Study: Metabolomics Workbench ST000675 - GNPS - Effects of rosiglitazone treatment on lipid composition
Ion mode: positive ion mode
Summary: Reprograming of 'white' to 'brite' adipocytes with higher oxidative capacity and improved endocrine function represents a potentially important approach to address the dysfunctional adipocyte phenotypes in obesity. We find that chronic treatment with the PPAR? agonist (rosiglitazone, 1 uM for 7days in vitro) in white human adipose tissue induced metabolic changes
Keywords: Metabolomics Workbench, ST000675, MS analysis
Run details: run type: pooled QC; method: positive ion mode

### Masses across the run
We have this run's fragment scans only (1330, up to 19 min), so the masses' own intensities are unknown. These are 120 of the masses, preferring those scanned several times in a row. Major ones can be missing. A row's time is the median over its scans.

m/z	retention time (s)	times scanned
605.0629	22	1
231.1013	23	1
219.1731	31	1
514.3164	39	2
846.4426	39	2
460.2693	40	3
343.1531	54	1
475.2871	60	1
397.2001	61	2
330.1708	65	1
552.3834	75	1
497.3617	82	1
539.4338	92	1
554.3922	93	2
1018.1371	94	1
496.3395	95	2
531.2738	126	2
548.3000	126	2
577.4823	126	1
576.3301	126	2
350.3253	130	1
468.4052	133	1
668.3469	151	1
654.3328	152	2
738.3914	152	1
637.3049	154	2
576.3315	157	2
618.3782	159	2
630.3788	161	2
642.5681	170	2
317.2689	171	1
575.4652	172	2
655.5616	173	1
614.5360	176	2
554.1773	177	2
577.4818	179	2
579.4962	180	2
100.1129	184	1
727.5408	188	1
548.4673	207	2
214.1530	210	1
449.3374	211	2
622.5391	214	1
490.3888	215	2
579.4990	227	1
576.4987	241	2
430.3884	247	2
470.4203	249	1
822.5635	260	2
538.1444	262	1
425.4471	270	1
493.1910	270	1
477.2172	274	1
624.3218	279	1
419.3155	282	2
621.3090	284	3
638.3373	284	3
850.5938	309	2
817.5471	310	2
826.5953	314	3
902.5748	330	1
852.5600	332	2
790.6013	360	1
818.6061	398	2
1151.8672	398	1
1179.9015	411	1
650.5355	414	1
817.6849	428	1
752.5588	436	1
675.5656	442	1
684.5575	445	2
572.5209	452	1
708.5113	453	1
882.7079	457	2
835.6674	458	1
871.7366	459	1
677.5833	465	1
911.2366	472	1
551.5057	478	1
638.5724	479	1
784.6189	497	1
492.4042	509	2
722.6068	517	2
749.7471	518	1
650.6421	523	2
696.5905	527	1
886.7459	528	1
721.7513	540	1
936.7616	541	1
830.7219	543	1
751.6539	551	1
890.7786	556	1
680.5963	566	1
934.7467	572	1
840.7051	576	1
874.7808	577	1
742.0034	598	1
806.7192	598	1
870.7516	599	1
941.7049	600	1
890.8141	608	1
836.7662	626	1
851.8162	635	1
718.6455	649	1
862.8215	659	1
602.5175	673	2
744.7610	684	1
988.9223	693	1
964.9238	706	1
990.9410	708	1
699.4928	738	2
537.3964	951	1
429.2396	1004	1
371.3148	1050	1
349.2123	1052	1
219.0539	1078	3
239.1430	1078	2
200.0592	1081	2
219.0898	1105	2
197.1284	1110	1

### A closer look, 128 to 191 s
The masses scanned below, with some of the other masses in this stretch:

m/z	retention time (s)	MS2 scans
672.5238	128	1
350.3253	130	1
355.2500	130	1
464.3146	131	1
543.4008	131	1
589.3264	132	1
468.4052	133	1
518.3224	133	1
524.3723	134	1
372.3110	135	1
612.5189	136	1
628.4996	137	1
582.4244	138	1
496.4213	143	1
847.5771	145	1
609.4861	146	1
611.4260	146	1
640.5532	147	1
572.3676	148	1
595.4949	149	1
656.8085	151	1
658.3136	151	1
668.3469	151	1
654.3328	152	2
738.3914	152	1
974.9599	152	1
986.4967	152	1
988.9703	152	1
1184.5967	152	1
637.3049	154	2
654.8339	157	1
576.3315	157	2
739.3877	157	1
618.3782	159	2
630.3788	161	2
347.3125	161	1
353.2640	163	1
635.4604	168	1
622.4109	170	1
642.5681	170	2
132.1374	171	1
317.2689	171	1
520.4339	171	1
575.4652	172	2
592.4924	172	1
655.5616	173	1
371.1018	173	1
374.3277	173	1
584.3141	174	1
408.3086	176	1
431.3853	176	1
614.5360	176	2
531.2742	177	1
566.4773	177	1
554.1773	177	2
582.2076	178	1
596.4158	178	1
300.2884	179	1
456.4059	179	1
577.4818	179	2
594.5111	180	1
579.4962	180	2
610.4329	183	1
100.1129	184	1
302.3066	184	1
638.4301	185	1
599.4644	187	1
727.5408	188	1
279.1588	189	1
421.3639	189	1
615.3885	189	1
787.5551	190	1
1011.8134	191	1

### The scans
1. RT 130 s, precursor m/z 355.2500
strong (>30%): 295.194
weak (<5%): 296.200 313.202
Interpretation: Ranked ion formulas (unconfirmed): C19H36N2O2P+ 0.46.

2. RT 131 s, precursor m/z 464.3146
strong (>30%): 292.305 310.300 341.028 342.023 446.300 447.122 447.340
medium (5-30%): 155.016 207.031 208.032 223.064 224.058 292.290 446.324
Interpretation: Ion formula probably C23H47NO6P+. A better scan would help confirm this.

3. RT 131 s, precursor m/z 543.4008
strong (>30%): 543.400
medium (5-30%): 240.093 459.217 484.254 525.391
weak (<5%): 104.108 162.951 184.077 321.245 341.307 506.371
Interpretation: Losses from the precursor: H2O to 525.391. Small ions: 104.108 C5H14NO+.

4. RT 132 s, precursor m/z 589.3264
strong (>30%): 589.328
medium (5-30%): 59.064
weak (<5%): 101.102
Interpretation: Ion formula probably C35H45N2O6+. This ion alone may not settle the call.

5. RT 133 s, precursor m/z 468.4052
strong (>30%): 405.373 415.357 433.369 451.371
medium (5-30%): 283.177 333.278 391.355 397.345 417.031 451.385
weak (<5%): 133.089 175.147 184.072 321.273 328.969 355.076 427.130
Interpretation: Ion C28H54NO4+, likely [M+NH4]+ of C28H50O4; structure open. (p = 0.87).
Peaks: 175.147 C13H19+; 391.355 C26H47O2+ (loss of C2H7NO2); 397.345 C28H45O+; 405.373 C27H49O2+ (loss of CH5NO2); 415.357 C28H47O2+ (loss of 2 H2O + NH3); 433.369 C28H49O3+ (loss of H2O + NH3)

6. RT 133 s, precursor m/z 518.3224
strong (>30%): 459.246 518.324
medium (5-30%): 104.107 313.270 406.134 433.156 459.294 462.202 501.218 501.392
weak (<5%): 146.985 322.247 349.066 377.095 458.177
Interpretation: Tentatively the lipid LPC 16:0 (C24H50NO7P, [M+Na]+).

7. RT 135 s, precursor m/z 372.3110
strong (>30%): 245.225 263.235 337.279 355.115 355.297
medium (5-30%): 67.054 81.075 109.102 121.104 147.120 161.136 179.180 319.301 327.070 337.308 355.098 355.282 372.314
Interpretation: Ion formula probably C21H42NO4+. A better scan would help confirm this.

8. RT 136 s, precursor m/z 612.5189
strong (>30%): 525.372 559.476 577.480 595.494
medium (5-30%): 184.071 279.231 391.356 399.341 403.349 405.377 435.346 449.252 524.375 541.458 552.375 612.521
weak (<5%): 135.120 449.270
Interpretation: Ion formula probably C36H70NO6+. The call may need more than this one scan. (p = 0.58).
Peaks: 279.231 C18H31O2+; 391.356 C26H47O2+; 559.476 C36H63O4+ (loss of 2 H2O + NH3); 577.480 C36H65O5+ (loss of H2O + NH3); 595.494 C36H67O6+ (loss of NH3); 612.521 C36H70NO6+ precursor

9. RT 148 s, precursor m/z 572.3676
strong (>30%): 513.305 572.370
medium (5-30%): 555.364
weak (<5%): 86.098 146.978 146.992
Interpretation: Ion formula C28H56NNaO7P+; adduct and structure open. A better scan would help confirm this.

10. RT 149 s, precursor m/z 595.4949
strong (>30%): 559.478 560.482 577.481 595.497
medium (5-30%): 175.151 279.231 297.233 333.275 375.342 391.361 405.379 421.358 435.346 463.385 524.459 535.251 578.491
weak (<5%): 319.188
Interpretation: Ion C36H67O6+, likely [M+H]+ of C36H66O6; structure open. (p = 0.84).
Peaks: 279.231 C18H31O2+; 435.346 C27H47O4+; 560.482 C36H64O4+•; 577.481 C36H65O5+ (loss of H2O); 578.491 C36H66O5+•; 595.497 C36H67O6+ precursor

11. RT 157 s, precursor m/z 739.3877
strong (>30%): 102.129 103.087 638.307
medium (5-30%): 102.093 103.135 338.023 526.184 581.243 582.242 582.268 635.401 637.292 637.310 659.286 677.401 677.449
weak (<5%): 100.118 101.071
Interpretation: Small ions: 103.087 C4H11N2O+, 102.129 C6H16N+.

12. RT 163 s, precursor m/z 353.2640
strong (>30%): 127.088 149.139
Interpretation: Ion formula probably C19H38NaO4+. This ion alone may not settle the call.

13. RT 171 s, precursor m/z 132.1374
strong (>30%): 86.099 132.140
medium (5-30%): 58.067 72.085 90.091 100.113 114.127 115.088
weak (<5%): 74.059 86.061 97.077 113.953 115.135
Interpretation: Ion formula probably C7H18NO+. The call may need more than this one scan. Some main peaks are unassigned, so the spectrum may be mixed.

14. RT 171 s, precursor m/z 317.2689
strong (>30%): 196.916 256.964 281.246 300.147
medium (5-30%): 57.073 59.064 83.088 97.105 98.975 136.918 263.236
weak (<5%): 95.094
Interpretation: Ion C18H37O4+, likely [M+H]+ of C18H36O4; structure open. Some main peaks are unassigned, so the spectrum may be mixed.

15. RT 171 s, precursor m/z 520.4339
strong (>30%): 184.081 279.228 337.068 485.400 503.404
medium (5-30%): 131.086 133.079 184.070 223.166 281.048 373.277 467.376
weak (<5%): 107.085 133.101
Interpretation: Losses from the precursor: H2O + NH3 to 485.400. Small ions: 131.086 C10H11+.

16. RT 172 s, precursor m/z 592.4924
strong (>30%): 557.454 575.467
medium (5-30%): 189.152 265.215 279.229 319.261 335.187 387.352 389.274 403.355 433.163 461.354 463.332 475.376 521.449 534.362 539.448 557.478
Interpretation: Ion formula probably C36H66NO5+. A better scan would help confirm this. (p = 0.76).
Peaks: 265.215 C17H29O2+; 387.352 C26H45NO+•; 403.355 C27H47O2+; 475.376 C30H51O4+; 539.448 C36H59O3+ (loss of 2 H2O + NH3); 557.454 C36H61O4+ (loss of H2O + NH3); 557.478 C36H63NO3+•; 575.467 C36H63O5+ (loss of NH3)

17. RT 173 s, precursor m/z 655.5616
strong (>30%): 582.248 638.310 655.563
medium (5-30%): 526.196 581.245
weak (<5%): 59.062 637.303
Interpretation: Ion formula C38H75N2O6+; adduct and structure open. This ion alone may not settle the call. Some main peaks are unassigned, so the spectrum may be mixed.

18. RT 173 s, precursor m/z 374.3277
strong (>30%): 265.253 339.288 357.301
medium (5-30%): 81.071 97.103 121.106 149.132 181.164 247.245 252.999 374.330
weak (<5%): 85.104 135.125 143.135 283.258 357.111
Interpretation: Likely the lipid MG 18:1 (C21H40O4, [M+NH4]+). (p = 0.88).
Peaks: 149.132 C11H17+; 265.253 C18H33O+; 339.288 C21H39O3+ (loss of H2O + NH3); 357.301 C21H41O4+ (loss of NH3); 374.330 C21H44NO4+ precursor

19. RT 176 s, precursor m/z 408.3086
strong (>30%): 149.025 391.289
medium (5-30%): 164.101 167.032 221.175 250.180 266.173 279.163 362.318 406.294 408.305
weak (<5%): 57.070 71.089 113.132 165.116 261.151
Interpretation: Ion formula C24H42NO4+; adduct and structure open.

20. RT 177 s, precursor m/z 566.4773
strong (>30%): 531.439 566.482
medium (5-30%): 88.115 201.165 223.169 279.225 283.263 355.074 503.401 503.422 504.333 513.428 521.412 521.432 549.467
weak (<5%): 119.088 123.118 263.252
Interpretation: Ion formula probably C34H64NO5+.

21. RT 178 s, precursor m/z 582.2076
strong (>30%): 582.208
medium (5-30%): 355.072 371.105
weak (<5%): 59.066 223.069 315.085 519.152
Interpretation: Likely siloxane background ion. (p = 0.95)

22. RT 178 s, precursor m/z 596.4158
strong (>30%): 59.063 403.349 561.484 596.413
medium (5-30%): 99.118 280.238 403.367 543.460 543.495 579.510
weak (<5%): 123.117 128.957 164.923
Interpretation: Ion formula C33H58NO8+; adduct and structure open. A better scan would help confirm this.

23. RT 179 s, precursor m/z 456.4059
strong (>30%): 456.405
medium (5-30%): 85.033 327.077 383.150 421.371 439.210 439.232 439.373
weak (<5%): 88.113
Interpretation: Losses from the precursor: H2O + NH3 to 421.371. Small ions: 88.113 C5H14N+.

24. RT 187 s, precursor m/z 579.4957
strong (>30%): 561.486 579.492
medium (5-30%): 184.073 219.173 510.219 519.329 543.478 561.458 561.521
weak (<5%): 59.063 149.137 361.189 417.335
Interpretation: Losses from the precursor: H2O to 561.486, 2 H2O to 543.478.

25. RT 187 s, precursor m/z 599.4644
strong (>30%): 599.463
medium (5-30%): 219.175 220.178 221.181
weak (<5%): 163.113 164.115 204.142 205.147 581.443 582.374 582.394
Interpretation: Ion formula probably C36H64NaO5+. This ion alone may not settle the call.

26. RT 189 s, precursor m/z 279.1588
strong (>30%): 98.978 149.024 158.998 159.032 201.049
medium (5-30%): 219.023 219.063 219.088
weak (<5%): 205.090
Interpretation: Probably not a sample metabolite as such: calcium adduct ion, CaC10H27N2O4+. (p = 0.73)

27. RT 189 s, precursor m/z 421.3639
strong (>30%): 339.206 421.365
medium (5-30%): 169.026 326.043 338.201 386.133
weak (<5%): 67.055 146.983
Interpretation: Ion formula probably C25H50NaO3+. This ion alone may not settle the call.

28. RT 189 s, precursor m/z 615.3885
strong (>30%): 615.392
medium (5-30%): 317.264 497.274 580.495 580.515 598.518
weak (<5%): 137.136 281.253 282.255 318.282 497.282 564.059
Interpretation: Ion formula probably C34H56NaO8+. This ion alone may not settle the call.

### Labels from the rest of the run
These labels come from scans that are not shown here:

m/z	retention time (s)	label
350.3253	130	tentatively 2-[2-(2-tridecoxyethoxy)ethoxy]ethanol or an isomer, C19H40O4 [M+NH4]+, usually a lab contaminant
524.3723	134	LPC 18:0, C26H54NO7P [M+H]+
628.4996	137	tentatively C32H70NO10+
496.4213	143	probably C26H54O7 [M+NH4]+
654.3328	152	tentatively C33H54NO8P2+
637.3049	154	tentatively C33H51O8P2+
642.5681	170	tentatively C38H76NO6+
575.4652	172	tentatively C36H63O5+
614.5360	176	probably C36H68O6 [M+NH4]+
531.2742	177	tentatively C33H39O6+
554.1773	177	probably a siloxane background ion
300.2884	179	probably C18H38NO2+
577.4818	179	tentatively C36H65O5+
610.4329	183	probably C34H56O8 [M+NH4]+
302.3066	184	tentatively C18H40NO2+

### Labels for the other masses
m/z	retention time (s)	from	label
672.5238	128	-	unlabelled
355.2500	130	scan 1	unlabelled
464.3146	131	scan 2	tentatively C23H47NO6P+
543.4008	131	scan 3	unlabelled
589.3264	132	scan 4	tentatively C35H45N2O6+
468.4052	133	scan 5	probably C28H50O4 [M+NH4]+
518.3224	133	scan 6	tentatively LPC 16:0, C24H50NO7P [M+Na]+
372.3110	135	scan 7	tentatively C21H42NO4+
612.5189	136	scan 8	tentatively C36H70NO6+
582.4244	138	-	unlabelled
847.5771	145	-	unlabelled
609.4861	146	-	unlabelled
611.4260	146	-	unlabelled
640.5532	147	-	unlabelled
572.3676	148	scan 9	probably C28H56NNaO7P+
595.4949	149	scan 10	probably C36H66O6 [M+H]+
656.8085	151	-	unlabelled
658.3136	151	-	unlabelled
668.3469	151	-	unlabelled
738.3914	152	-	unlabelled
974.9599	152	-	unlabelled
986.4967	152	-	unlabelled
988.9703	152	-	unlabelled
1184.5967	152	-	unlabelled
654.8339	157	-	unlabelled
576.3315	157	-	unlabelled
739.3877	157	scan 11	unlabelled
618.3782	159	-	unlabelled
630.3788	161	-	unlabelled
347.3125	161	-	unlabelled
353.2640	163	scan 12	tentatively C19H38NaO4+
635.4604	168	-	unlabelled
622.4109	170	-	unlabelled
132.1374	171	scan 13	tentatively C7H18NO+ (the spectrum may be mixed)
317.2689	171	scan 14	probably C18H36O4 [M+H]+ (the spectrum may be mixed)
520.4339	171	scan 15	unlabelled
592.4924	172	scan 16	tentatively C36H66NO5+
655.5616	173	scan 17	probably C38H75N2O6+ (the spectrum may be mixed)
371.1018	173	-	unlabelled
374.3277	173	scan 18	likely MG 18:1, C21H40O4 [M+NH4]+
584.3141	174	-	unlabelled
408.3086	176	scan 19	probably C24H42NO4+
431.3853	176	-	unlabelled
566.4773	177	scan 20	tentatively C34H64NO5+
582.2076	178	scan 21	probably a siloxane background ion
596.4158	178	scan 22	probably C33H58NO8+
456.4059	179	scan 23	unlabelled
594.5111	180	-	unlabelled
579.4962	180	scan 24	unlabelled
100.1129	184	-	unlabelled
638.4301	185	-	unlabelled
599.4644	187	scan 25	tentatively C36H64NaO5+
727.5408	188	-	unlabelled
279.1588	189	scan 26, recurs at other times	probably a calcium adduct ion (perhaps background, or a peak's tail)
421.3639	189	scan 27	tentatively C25H50NaO3+
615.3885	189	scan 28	tentatively C34H56NaO8+
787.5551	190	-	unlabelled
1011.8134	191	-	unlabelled